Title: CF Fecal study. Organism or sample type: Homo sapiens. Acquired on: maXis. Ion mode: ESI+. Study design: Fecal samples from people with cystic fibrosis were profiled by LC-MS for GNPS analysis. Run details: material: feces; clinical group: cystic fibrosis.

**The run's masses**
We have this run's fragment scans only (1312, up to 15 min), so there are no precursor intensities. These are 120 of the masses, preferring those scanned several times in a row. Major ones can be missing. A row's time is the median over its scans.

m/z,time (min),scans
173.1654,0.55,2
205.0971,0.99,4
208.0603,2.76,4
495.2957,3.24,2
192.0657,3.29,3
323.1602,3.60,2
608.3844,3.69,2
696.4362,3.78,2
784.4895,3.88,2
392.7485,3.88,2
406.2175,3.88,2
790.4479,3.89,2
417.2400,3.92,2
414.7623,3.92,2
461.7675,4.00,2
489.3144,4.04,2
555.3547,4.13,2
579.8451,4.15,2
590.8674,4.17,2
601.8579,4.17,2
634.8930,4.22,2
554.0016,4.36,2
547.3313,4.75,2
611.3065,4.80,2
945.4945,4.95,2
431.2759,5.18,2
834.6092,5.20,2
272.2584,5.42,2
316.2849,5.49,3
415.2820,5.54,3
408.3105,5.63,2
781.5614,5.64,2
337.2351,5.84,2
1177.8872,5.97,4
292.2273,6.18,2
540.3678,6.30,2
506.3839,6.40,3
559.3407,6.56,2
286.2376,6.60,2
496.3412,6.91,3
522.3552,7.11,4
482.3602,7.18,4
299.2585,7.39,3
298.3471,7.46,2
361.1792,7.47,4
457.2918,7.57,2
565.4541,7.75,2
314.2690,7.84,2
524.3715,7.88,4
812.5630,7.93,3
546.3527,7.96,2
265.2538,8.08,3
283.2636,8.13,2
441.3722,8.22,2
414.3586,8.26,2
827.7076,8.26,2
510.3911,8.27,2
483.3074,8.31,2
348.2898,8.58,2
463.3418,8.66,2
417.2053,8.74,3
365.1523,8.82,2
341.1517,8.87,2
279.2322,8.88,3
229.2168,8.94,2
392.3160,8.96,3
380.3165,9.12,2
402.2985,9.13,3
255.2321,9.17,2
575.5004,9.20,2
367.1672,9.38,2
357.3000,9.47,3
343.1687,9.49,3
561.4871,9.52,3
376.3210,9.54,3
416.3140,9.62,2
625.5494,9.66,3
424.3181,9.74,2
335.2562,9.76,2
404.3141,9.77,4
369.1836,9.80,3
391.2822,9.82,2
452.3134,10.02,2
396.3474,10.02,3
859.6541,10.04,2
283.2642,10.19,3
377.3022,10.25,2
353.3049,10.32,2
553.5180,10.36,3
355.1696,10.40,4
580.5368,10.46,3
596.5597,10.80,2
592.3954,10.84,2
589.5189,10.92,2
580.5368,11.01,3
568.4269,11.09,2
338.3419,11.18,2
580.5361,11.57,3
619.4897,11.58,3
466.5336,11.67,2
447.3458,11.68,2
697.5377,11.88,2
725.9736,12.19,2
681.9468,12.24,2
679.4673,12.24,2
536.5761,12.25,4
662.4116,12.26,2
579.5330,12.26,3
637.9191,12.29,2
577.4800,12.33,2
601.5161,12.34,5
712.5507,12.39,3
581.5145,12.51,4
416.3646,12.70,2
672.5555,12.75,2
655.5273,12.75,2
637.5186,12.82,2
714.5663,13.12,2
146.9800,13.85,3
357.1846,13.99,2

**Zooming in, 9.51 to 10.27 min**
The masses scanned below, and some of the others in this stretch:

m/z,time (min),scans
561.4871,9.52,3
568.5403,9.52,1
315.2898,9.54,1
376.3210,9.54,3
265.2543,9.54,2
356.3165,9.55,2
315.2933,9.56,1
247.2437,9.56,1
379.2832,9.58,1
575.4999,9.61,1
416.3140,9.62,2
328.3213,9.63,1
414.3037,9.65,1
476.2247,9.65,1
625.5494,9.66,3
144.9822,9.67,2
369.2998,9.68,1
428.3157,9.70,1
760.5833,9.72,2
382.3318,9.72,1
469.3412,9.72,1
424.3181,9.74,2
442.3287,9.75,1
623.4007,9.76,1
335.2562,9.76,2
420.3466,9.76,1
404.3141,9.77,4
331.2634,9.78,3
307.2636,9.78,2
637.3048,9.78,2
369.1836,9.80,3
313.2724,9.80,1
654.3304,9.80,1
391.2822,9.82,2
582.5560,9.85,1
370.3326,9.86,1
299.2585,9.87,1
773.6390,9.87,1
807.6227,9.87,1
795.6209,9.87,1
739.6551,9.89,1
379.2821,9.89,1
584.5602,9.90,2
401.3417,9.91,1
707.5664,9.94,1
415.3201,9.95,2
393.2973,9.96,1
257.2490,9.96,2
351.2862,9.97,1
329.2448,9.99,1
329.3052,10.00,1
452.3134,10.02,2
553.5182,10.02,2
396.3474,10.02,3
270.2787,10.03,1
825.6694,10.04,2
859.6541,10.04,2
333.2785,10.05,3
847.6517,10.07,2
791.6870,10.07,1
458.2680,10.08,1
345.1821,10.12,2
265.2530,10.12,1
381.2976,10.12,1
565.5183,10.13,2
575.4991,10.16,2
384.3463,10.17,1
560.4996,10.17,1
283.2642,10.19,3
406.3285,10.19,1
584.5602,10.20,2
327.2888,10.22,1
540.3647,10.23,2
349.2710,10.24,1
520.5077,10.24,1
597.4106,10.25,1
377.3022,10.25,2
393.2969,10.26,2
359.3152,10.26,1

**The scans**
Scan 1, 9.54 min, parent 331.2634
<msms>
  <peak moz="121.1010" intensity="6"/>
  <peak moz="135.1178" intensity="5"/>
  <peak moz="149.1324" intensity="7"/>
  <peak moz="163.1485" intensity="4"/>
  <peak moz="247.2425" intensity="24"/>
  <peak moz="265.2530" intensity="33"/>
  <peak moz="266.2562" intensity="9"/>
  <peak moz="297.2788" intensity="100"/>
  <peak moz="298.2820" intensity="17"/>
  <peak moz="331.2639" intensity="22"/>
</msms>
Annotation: Ion formula C22H35O2+; adduct and structure open. This scan alone may not settle the call. Some main peaks are unassigned, so the spectrum may be mixed.

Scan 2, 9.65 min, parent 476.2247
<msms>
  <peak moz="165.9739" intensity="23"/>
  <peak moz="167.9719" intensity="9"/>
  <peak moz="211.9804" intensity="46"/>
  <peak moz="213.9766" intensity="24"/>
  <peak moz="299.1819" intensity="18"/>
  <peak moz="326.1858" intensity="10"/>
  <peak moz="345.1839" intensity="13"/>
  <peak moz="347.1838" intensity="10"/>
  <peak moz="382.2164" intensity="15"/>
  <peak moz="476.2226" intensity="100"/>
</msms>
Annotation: Precursor loses C5H7NO3 to 347.1838. Formula: undetermined. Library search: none.

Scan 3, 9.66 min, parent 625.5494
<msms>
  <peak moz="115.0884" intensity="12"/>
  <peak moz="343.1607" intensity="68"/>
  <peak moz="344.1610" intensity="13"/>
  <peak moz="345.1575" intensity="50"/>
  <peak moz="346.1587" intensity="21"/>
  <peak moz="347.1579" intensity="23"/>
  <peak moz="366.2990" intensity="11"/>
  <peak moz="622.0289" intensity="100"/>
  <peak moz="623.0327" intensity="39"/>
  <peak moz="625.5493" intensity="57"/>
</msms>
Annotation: Formula: undetermined. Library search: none.

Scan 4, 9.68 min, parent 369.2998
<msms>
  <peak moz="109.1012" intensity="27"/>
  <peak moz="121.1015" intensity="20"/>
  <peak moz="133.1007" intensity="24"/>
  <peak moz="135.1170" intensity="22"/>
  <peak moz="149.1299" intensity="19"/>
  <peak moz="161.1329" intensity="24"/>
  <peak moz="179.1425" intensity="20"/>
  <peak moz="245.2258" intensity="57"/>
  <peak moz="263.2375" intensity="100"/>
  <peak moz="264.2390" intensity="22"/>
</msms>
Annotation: [M+H]+ of C22H40O4; a weak lead is 12-butanoyloxyoctadec-9-enoic acid, CCCCCCC(CC=CCCCCCCCC(=O)O)OC(=O)CCC or something close to it. Confidence 0.51.
Structure candidates for C22H40O4 [M+H]+, most likely first: 0.08 12-butanoyloxyoctadec-9-enoic acid, CCCCCCC(CC=CCCCCCCCC(=O)O)OC(=O)CCC | 0.08 ethyl (Z)-12-acetyloxyoctadec-9-enoate, CCCCCCC(CC=CCCCCCCCC(=O)OCC)OC(C)=O | 0.84 not listed
Assigned peaks: m/z 263.2375 C18H31O+ | m/z 179.1425 C12H19O+ | m/z 161.1329 C12H17+ | m/z 135.1170 C10H15+ | m/z 133.1007 C10H13+ | m/z 121.1015 C9H13+ | m/z 109.1012 C8H13+

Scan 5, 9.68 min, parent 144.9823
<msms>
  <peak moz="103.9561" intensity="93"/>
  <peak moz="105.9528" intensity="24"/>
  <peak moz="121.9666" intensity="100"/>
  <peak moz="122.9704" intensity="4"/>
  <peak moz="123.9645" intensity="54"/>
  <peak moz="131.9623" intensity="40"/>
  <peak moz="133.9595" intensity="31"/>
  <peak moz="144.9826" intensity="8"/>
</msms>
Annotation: Likely inorganic or metal-containing ion. Confidence 0.80.

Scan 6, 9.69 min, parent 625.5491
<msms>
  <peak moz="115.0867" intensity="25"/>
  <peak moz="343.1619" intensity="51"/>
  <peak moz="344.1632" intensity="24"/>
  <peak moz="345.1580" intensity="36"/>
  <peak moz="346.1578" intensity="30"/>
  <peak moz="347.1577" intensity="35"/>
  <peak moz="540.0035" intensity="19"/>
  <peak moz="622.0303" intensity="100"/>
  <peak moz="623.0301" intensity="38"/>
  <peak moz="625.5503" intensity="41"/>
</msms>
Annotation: By mass alone: 115.0867 C5H11N2O+. Formula: undetermined. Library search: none.

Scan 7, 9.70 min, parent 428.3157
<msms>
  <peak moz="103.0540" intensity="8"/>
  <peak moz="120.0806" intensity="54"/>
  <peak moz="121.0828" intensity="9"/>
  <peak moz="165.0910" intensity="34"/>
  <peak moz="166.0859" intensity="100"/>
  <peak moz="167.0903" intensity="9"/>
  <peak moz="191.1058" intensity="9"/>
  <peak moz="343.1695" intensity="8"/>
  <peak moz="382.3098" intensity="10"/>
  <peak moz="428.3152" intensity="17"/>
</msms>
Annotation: Tentative: FA 18:2 amide of phenylalanine (C27H41NO3, [M+H]+). The chain is known only by its carbons and double bonds.
Assigned peaks: m/z 428.3152 C27H42NO3+ precursor | m/z 382.3098 C26H40NO+ (loss of CH2O2) | m/z 166.0859 C9H12NO2+ | m/z 120.0806 C8H10N+

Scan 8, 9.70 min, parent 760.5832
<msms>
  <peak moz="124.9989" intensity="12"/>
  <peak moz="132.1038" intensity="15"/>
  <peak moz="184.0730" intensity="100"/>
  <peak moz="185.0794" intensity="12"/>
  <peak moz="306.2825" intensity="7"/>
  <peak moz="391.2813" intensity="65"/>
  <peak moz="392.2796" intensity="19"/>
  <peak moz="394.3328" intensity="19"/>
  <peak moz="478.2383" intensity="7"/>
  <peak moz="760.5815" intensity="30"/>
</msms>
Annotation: PC 34:1, C42H82NO8P, [M+H]+; phosphatidylcholine by its class-specific fragments. Only the total of carbons and double bonds is known.
Assigned peaks: m/z 760.5815 C42H83NO8P+ precursor | m/z 394.3328 C24H44NO3+ | m/z 392.2796 C23H38NO4+ | m/z 184.0730 C5H15NO4P+ | m/z 124.9989 C2H6O4P+

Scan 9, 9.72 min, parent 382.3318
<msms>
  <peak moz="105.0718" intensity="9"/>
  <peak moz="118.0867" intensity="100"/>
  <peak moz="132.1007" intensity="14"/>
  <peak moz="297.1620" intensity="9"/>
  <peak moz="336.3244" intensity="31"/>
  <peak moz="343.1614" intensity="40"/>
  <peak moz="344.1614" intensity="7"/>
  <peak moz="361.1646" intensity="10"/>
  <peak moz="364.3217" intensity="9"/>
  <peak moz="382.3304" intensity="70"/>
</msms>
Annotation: Tentatively the lipid FA 18:1 amide of valine (C23H43NO3, [M+H]+). Confidence 0.66.
Assigned peaks: m/z 382.3304 C23H44NO3+ precursor | m/z 364.3217 C23H42NO2+ (loss of H2O) | m/z 336.3244 C22H42NO+ (loss of CH2O2) | m/z 118.0867 C5H12NO2+

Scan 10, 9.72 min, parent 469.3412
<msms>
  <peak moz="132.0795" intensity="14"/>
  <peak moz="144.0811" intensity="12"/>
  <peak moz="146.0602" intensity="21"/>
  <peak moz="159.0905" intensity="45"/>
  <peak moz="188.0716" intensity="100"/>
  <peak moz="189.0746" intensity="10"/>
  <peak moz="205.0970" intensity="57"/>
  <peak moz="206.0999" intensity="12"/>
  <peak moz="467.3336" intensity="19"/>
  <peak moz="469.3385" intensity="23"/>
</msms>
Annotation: C29H45N2O3+; most likely C29H44N2O3 as [M+H]+. No structure assigned. Confidence 0.96.
Assigned peaks: m/z 469.3385 C29H45N2O3+ precursor | m/z 205.0970 C11H13N2O2+ | m/z 188.0716 C11H10NO2+ | m/z 146.0602 C9H8NO+ | m/z 144.0811 C10H10N+

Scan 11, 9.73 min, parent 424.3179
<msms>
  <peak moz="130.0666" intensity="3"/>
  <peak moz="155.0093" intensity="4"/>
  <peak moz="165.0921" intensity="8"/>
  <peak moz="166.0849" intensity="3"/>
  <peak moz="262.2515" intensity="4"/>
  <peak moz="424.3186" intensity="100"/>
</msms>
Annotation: C26H43NNaO2+; most likely C26H43NO2 as [M+Na]+. No structure assigned. Another ion of the same compound would help confirm this. Confidence 0.72.
Assigned peaks: m/z 424.3186 C26H43NNaO2+ precursor | m/z 166.0849 C7H13NNaO2+ | m/z 165.0921 C10H13O2+

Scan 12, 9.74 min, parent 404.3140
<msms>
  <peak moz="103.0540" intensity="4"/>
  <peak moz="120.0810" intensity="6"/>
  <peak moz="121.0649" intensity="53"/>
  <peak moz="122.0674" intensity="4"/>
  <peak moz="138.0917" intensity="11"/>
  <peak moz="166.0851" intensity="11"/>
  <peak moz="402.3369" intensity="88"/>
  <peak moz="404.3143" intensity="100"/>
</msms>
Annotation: Elutes with scan 9, and the two masses fit one molecule, C23H43NO3, as [M+H]+ there and [M+Na]+ here. From this scan alone: Ion formula probably C25H42NO3+. This scan alone may not settle the call.

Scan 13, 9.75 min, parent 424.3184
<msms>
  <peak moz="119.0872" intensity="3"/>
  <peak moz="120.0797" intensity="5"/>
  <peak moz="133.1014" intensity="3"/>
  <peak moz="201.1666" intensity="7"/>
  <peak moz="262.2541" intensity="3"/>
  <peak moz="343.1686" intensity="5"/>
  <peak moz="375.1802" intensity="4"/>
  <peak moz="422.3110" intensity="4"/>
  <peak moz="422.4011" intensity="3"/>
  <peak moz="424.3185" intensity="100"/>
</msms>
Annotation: Ion formula probably C26H43NNaO2+. Another ion of the same compound would help confirm this.

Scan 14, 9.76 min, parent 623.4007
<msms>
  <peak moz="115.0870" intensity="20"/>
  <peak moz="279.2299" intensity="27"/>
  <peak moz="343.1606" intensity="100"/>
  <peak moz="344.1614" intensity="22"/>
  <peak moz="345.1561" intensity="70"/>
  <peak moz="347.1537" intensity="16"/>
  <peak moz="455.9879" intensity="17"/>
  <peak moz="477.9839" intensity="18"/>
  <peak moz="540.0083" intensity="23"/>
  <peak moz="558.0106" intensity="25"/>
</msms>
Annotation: By mass alone: 115.0870 C5H11N2O+. Formula: undetermined. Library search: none.

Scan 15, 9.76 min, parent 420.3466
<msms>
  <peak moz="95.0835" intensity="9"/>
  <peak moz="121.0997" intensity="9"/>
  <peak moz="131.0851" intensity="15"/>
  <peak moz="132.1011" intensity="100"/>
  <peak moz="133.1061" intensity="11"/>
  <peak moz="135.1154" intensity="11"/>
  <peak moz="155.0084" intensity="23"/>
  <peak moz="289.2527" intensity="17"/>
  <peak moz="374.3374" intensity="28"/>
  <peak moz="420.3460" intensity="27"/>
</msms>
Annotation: C26H46NO3+; most likely C26H45NO3 as [M+H]+. No structure assigned. Confidence 0.75.
Assigned peaks: m/z 420.3460 C26H46NO3+ precursor | m/z 289.2527 C20H33O+ | m/z 132.1011 C6H14NO2+ | m/z 131.0851 C10H11+

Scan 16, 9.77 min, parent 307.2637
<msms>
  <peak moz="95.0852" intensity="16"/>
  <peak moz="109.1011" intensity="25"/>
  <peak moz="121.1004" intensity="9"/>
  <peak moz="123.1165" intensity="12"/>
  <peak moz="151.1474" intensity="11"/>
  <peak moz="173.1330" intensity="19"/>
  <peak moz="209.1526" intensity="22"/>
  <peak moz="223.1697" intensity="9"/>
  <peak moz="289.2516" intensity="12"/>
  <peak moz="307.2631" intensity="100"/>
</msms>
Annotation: Ion formula C20H35O2+; adduct and structure open. Confidence 1.00.
Assigned peaks: m/z 307.2631 C20H35O2+ precursor | m/z 289.2516 C20H33O+ (loss of H2O) | m/z 223.1697 C14H23O2+ (loss of C6H12) | m/z 209.1526 C13H21O2+ (loss of C7H14) | m/z 151.1474 C11H19+ | m/z 123.1165 C9H15+ | m/z 121.1004 C9H13+ | m/z 109.1011 C8H13+ | m/z 95.0852 C7H11+

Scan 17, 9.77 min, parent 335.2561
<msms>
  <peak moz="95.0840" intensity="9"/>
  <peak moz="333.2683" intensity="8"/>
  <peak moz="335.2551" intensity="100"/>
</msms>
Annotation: C19H36NaO3+; most likely C19H36O3 as [M+Na]+. No structure assigned. Another ion of the same compound would help confirm this. Confidence 0.85.

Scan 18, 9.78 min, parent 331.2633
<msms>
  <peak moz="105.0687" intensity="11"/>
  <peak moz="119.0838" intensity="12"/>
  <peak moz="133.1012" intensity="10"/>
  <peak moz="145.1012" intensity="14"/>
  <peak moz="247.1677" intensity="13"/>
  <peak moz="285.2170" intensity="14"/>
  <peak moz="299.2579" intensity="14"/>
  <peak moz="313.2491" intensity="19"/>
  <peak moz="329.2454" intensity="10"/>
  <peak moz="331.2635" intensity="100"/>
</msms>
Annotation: Ion formula C22H35O2+; adduct and structure open.

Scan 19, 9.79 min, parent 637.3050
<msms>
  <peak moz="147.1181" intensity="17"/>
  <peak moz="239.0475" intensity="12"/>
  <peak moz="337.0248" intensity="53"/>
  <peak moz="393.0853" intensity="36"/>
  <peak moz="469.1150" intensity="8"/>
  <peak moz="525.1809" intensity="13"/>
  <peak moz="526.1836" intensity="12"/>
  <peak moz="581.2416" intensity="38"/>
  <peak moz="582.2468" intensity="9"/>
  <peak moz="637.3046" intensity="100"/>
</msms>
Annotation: Ion formula probably C33H51O8P2+. Confidence 0.58.
Structure candidates for C33H50O8P2 [M+H]+, most likely first: 0.47 CC(C)(C)c1ccc(OP2(=O)OCC3(CO2)COP(=O)(Oc2ccc(C(C)(C)C)cc2C(C)(C)C)OC3)c(C(C)(C)C)c1 | 0.53 not listed
Assigned peaks: m/z 637.3046 C33H51O8P2+ precursor | m/z 581.2416 C29H43O8P2+ (loss of C4H8) | m/z 525.1809 C25H35O8P2+ | m/z 469.1150 C21H27O8P2+ | m/z 393.0853 C15H23O8P2+

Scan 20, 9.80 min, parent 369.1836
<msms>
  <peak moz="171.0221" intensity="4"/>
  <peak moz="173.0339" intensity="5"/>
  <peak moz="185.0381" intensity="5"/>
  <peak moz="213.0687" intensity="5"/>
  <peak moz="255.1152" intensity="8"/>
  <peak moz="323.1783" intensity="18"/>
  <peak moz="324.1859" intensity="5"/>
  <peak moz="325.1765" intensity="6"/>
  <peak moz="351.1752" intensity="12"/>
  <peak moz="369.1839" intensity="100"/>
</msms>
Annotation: Precursor loses CH2O2 to 323.1783. Formula: undetermined. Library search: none.

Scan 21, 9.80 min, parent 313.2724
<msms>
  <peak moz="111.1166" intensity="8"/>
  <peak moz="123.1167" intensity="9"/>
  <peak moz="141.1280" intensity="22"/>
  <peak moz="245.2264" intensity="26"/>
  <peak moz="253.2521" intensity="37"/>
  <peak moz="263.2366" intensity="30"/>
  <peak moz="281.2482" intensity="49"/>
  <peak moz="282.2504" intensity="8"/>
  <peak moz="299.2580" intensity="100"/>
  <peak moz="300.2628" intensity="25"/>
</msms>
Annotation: Appears at about the same time as scan 17, and the two masses fit one molecule, C19H36O3, as [M+Na]+ there and [M+H]+ here. The ion is then C19H37O3+.
Structure candidates for C19H36O3 [M+H]+, most likely first: 0.44 Methyl 10-oxooctadecanoate, CCCCCCCCC(=O)CCCCCCCCC(=O)OC | 0.56 not listed
Assigned peaks: m/z 299.2580 C18H35O3+ (loss of CH2) | m/z 281.2482 C18H33O2+ (loss of CH4O) | m/z 263.2366 C18H31O+ | m/z 253.2521 C17H33O+ (loss of C2H4O2) | m/z 245.2264 C18H29+ | m/z 141.1280 C9H17O+ | m/z 123.1167 C9H15+ | m/z 111.1166 C8H15+

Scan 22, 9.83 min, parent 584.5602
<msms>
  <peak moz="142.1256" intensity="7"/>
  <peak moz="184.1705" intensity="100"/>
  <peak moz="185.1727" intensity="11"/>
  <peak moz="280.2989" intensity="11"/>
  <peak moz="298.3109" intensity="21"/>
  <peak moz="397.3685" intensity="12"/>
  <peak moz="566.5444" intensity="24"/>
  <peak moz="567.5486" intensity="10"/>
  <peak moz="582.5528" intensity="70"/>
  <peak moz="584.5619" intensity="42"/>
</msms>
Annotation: Ion formula probably C36H74NO4+. Confidence 0.64.
Assigned peaks: m/z 584.5619 C36H74NO4+ precursor | m/z 397.3685 C25H49O3+ | m/z 298.3109 C19H40NO+ | m/z 280.2989 C19H38N+ | m/z 184.1705 C11H22NO+

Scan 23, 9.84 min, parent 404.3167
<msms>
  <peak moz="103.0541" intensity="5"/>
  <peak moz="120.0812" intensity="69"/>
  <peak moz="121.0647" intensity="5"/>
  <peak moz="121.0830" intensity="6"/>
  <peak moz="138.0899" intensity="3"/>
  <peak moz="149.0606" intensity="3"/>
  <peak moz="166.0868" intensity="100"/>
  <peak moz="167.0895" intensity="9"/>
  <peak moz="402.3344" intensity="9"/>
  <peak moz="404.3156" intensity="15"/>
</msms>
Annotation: Appears at about the same time as scan 9, and the two masses fit one molecule, C23H43NO3, as [M+H]+ there and [M+Na]+ here. Going by this scan only: Ion formula C25H42NO3+; adduct and structure open. Confidence 1.00.
Assigned peaks: m/z 404.3156 C25H42NO3+ precursor | m/z 166.0868 C9H12NO2+ | m/z 121.0647 C8H9O+ | m/z 120.0812 C8H10N+ | m/z 103.0541 C8H7+

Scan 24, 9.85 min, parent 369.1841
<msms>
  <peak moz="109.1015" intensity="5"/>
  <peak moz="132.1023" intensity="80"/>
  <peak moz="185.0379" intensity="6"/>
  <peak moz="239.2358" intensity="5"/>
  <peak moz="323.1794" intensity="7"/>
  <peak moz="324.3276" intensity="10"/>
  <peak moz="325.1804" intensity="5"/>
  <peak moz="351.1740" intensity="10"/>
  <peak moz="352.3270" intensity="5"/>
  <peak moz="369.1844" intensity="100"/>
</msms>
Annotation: Precursor loses H2O to 351.1740. By mass alone: 132.1023 C6H14NO2+, 109.1015 C8H13+. Formula: undetermined. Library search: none.

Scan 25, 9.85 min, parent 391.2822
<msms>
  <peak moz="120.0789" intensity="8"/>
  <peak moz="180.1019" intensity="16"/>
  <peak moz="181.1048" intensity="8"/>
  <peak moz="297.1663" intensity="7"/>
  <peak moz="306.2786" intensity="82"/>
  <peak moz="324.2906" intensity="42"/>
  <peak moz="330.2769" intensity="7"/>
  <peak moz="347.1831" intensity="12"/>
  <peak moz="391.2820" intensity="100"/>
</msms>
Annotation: Ion formula probably C22H40NaO4+. This scan alone may not settle the call.

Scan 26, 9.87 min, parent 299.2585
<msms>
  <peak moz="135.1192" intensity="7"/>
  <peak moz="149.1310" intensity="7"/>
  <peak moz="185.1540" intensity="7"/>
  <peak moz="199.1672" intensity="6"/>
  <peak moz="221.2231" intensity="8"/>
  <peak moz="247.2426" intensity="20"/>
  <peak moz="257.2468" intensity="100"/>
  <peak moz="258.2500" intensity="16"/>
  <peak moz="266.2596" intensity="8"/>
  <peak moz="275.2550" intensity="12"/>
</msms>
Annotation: C18H35O3+; most likely C18H34O3 as [M+H]+. No structure assigned. Confidence 0.94.
Structure candidates for C18H34O3 [M+H]+, most likely first: 0.25 2-oxoethyl hexadecanoate, CCCCCCCCCCCCCCCC(=O)OCC=O | 0.16 acetyl hexadecanoate, CCCCCCCCCCCCCCCC(=O)OC(C)=O | 0.59 not listed
Assigned peaks: m/z 257.2468 C16H33O2+ (loss of C2H2O) | m/z 185.1540 C11H21O2+

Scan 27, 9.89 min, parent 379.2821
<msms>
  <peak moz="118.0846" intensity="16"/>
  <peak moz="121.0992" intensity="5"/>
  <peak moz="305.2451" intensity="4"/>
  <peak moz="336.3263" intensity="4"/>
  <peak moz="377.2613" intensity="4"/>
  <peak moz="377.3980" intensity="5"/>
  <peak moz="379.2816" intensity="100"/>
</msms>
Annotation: Ion formula probably C21H40NaO4+. This scan alone may not settle the call.

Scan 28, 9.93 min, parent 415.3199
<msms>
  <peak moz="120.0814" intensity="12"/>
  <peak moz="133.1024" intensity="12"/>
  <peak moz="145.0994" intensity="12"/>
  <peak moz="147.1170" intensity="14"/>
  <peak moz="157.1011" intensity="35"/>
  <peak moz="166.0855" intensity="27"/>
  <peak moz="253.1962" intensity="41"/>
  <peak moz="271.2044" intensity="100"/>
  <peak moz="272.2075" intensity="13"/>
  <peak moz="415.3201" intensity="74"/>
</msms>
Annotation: By mass alone: 157.1011 C12H13+, 147.1170 C11H15+, 120.0814 C8H10N+. Formula: undetermined. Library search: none.

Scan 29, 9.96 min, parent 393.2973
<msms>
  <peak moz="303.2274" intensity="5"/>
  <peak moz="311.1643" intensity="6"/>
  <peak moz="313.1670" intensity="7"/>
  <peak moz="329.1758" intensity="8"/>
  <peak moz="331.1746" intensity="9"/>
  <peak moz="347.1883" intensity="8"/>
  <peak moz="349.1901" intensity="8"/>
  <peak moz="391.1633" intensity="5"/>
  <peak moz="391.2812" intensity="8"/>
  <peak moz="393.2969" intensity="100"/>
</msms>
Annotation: Ion formula C22H42NaO4+; adduct and structure open. Another ion of the same compound would help confirm this.

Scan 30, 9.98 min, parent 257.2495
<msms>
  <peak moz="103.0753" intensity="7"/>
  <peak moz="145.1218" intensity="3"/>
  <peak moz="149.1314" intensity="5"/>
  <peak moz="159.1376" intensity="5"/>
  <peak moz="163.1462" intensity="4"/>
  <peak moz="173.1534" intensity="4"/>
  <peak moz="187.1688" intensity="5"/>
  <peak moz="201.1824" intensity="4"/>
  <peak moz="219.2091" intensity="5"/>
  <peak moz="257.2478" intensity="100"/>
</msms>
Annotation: Ion formula probably C16H33O2+. Confidence 0.80.
Structure candidates for C16H32O2 [M+H]+, most likely first: 0.18 Methyl pentadecanoate, CCCCCCCCCCCCCCC(=O)OC | 0.82 not listed
Assigned peaks: m/z 257.2478 C16H33O2+ precursor | m/z 187.1688 C11H23O2+ (loss of C5H10) | m/z 173.1534 C10H21O2+ (loss of C6H12) | m/z 159.1376 C9H19O2+ (loss of C7H14) | m/z 145.1218 C8H17O2+ | m/z 103.0753 C5H11O2+

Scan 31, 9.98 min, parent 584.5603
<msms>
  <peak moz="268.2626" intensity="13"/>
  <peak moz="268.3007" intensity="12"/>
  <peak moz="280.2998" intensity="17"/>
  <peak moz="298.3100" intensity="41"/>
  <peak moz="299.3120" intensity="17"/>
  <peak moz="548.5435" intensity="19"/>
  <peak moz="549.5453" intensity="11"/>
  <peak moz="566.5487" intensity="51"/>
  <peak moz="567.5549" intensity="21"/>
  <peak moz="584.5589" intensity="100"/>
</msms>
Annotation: C36H74NO4+; most likely C36H73NO4 as [M+H]+. No structure assigned. Confidence 0.94.
Assigned peaks: m/z 584.5589 C36H74NO4+ precursor | m/z 566.5487 C36H72NO3+ (loss of H2O) | m/z 548.5435 C36H70NO2+ (loss of 2 H2O) | m/z 298.3100 C19H40NO+ | m/z 280.2998 C19H38N+ | m/z 268.3007 C18H38N+ | m/z 268.2626 C17H34NO+

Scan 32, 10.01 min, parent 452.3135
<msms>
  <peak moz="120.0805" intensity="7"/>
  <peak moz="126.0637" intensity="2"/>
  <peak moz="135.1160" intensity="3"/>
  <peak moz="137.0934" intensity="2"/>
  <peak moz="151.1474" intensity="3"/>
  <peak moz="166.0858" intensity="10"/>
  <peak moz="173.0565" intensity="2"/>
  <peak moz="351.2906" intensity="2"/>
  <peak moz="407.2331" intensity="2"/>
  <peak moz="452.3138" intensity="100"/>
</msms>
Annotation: Likely the lipid FA 18:1 amide of phenylalanine (C27H43NO3, [M+Na]+). Confidence 0.75.
Assigned peaks: m/z 452.3138 C27H43NNaO3+ precursor | m/z 351.2906 C22H39O3+ | m/z 173.0565 C9H10NaO2+ | m/z 166.0858 C9H12NO2+ | m/z 151.1474 C11H19+ | m/z 137.0934 C7H14NaO+ | m/z 135.1160 C10H15+ | m/z 120.0805 C8H10N+

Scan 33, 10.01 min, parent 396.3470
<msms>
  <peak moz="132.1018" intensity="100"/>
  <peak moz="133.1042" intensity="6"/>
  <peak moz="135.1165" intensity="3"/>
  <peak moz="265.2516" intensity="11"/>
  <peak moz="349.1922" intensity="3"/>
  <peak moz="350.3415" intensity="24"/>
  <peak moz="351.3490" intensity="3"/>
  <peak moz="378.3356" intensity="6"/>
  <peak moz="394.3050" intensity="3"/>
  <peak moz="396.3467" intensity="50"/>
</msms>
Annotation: Ion formula C24H46NO3+; adduct and structure open. Confidence 1.00.
Assigned peaks: m/z 396.3467 C24H46NO3+ precursor | m/z 378.3356 C24H44NO2+ (loss of H2O) | m/z 350.3415 C23H44NO+ (loss of CH2O2) | m/z 265.2516 C18H33O+ | m/z 132.1018 C6H14NO2+

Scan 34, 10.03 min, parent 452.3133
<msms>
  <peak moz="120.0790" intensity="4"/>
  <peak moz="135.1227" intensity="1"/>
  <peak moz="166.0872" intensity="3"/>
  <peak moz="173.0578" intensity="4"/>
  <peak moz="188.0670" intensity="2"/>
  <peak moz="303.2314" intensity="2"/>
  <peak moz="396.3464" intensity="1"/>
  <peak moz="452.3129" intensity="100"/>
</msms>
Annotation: Ion formula probably C27H43NNaO3+. Confidence 0.59.
Assigned peaks: m/z 452.3129 C27H43NNaO3+ precursor | m/z 188.0670 C9H11NNaO2+ | m/z 173.0578 C9H10NaO2+ | m/z 166.0872 C9H12NO2+ | m/z 120.0790 C6H11NNa+

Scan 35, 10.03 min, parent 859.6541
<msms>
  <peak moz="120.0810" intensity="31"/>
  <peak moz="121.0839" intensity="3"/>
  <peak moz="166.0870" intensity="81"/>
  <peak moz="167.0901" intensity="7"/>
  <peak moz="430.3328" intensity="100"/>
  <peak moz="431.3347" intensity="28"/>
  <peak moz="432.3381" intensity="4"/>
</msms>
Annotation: Comes out with scan 32, and together they fit one molecule, C27H43NO3, as [M+Na]+ there and [2M+H]+ here. That would make the ion C54H87N2O6+.
Assigned peaks: m/z 430.3328 C27H44NO3+ | m/z 166.0870 C9H12NO2+ | m/z 120.0810 C8H10N+

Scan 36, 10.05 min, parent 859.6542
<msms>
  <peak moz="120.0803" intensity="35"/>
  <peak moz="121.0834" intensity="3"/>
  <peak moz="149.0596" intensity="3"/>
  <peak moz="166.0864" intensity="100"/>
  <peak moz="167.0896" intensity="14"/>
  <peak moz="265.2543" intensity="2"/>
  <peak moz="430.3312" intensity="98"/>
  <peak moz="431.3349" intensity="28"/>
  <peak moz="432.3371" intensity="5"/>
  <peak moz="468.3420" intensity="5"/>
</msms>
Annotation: Elutes with scan 32, and the two masses fit one molecule, C27H43NO3, as [M+Na]+ there and [2M+H]+ here. So this ion is probably C54H87N2O6+.
Assigned peaks: m/z 430.3312 C27H44NO3+ | m/z 166.0864 C9H12NO2+ | m/z 120.0803 C8H10N+

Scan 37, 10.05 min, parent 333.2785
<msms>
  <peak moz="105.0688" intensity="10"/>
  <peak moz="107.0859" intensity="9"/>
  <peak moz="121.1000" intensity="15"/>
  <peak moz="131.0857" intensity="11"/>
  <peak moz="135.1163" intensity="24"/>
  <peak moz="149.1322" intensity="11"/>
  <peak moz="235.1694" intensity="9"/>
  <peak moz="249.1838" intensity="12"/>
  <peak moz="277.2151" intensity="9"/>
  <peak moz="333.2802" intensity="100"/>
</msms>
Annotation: Ion formula C22H37O2+; adduct and structure open. Confidence 1.00.
Assigned peaks: m/z 333.2802 C22H37O2+ precursor | m/z 277.2151 C18H29O2+ (loss of C4H8) | m/z 249.1838 C16H25O2+ (loss of C6H12) | m/z 235.1694 C15H23O2+ (loss of C7H14) | m/z 149.1322 C11H17+ | m/z 135.1163 C10H15+ | m/z 131.0857 C10H11+ | m/z 107.0859 C8H11+ | m/z 105.0688 C8H9+

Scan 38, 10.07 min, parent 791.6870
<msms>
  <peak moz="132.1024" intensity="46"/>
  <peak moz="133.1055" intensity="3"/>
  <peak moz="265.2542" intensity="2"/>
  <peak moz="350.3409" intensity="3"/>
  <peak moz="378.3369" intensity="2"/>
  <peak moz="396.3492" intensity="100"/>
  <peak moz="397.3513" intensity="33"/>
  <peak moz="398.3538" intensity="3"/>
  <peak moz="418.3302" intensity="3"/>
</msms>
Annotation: Ion formula C48H91N2O6+; adduct and structure open. Confidence 0.98. Class: Carboxylic acids and derivatives.
Assigned peaks: m/z 132.1024 C6H14NO2+

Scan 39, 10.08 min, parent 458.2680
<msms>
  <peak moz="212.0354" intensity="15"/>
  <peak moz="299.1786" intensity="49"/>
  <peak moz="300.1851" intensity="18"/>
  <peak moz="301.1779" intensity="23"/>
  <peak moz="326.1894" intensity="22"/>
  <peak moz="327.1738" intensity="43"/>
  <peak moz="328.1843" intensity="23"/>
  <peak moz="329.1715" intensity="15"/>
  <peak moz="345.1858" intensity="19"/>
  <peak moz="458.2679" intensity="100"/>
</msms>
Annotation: Formula: undetermined. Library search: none.

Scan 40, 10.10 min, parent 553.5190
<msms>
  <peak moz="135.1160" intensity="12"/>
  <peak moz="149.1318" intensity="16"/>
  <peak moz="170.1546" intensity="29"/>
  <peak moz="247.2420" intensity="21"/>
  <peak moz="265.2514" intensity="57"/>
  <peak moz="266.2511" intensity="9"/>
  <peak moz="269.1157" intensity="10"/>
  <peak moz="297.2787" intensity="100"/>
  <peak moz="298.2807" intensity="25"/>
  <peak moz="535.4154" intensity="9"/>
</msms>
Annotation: Ion formula C35H69O4+; adduct and structure open. Confidence 0.99.
Assigned peaks: m/z 297.2787 C19H37O2+ | m/z 265.2514 C18H33O+ | m/z 247.2420 C18H31+ | m/z 149.1318 C11H17+ | m/z 135.1160 C10H15+

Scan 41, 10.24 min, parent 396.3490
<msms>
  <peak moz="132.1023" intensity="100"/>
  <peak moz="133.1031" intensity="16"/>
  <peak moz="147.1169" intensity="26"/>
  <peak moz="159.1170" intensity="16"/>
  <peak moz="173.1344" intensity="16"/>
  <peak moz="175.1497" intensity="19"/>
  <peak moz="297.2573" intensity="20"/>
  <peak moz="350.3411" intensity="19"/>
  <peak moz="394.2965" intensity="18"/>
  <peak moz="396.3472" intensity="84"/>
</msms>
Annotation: Ion formula C24H46NO3+; adduct and structure open. Confidence 0.94.
Assigned peaks: m/z 396.3472 C24H46NO3+ precursor | m/z 350.3411 C23H44NO+ (loss of CH2O2) | m/z 297.2573 C22H33+ | m/z 159.1170 C12H15+ | m/z 147.1169 C11H15+ | m/z 132.1023 C6H14NO2+

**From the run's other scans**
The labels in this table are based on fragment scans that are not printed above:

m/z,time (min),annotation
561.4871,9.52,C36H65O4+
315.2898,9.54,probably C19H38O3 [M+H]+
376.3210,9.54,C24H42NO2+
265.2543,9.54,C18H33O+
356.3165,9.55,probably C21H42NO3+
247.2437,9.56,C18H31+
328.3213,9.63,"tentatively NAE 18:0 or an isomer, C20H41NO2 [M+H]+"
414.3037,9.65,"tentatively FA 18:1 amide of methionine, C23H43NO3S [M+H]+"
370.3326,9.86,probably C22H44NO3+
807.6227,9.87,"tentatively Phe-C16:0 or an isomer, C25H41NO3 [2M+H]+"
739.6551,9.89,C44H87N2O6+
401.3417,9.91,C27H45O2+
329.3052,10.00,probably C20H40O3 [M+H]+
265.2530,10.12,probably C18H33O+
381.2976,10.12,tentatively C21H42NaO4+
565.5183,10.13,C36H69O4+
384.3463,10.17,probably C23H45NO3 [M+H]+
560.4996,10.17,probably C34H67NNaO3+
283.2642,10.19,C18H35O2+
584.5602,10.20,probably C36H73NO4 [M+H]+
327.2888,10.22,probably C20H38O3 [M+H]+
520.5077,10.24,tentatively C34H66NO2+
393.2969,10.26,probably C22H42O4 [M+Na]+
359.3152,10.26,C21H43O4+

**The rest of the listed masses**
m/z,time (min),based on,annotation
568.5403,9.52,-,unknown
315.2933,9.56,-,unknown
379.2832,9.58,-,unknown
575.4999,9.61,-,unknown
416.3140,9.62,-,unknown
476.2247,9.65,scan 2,unknown
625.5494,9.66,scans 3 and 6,unknown
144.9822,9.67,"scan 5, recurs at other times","probably an inorganic or metal-containing ion (perhaps background, or a peak's tail)"
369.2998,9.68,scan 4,"tentatively 12-butanoyloxyoctadec-9-enoic acid or an isomer, C22H40O4 [M+H]+"
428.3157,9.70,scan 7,"tentatively FA 18:2 amide of phenylalanine or an isomer, C27H41NO3 [M+H]+"
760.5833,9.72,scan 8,"PC 34:1, C42H82NO8P [M+H]+"
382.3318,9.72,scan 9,"tentatively FA 18:1 amide of valine, C23H43NO3 [M+H]+"
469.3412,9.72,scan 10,probably C29H44N2O3 [M+H]+
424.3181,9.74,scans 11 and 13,probably C26H43NO2 [M+Na]+
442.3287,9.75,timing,probably [M+Na]+ of the molecule that gives 420.3466 (C26H45NO3)
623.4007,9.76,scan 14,unknown
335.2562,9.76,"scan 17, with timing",probably [M+Na]+ of the molecule that gives 313.2724 (C19H36O3)
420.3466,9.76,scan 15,probably C26H45NO3 [M+H]+
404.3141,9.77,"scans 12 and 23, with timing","tentatively C25H42NO3+, though it may just be [M+Na]+ of the molecule that gives 382.3318 (tentatively FA 18:1 amide of valine)"
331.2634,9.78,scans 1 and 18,probably C22H35O2+ (the spectrum may be mixed)
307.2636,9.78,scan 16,C20H35O2+
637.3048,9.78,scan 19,tentatively C33H51O8P2+
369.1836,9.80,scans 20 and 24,unknown
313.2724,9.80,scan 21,probably C19H36O3 [M+H]+
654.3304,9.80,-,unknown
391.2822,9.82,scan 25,tentatively C22H40NaO4+
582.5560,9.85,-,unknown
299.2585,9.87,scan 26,probably C18H34O3 [M+H]+
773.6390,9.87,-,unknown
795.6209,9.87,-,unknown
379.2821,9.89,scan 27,tentatively C21H40NaO4+
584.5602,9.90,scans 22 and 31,probably C36H73NO4 [M+H]+
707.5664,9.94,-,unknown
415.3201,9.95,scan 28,unknown
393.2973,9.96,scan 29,probably C22H42NaO4+
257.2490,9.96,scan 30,tentatively C16H33O2+
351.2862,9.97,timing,probably [M+Na]+ of the molecule that gives 329.3052 (C20H40O3)
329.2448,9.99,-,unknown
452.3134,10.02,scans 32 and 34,"likely FA 18:1 amide of phenylalanine, C27H43NO3 [M+Na]+"
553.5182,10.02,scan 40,C35H69O4+
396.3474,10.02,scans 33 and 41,C24H46NO3+
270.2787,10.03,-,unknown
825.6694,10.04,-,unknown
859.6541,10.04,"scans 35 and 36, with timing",probably [2M+H]+ of the molecule that gives 452.3134 (likely FA 18:1 amide of phenylalanine)
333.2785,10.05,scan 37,C22H37O2+
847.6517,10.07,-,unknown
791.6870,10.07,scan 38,C48H91N2O6+
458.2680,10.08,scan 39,unknown
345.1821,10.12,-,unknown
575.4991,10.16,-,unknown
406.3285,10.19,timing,probably [M+Na]+ of the molecule that gives 384.3463 (C23H45NO3)
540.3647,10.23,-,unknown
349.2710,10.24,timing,probably [M+Na]+ of the molecule that gives 327.2888 (C20H38O3)
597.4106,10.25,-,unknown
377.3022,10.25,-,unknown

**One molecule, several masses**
- At 9.76 min, 2 masses probably come from one molecule, C26H45NO3: 420.3466 [M+H]+ and 442.3287 [M+Na]+.
- At 9.80 min, 2 masses probably come from one molecule, C19H36O3: 313.2724 [M+H]+ and 335.2562 [M+Na]+.
- At 10.00 min, 2 masses probably come from one molecule, C20H40O3: 329.3052 [M+H]+ and 351.2862 [M+Na]+.
- At 10.02 min, 2 masses probably come from one molecule, likely FA 18:1 amide of phenylalanine (C27H43NO3): 452.3134 [M+Na]+ and 859.6541 [2M+H]+.
- At 10.17 min, 2 masses probably come from one molecule, C23H45NO3: 384.3463 [M+H]+ and 406.3285 [M+Na]+.
- At 10.22 min, 2 masses probably come from one molecule, C20H38O3: 327.2888 [M+H]+ and 349.2710 [M+Na]+.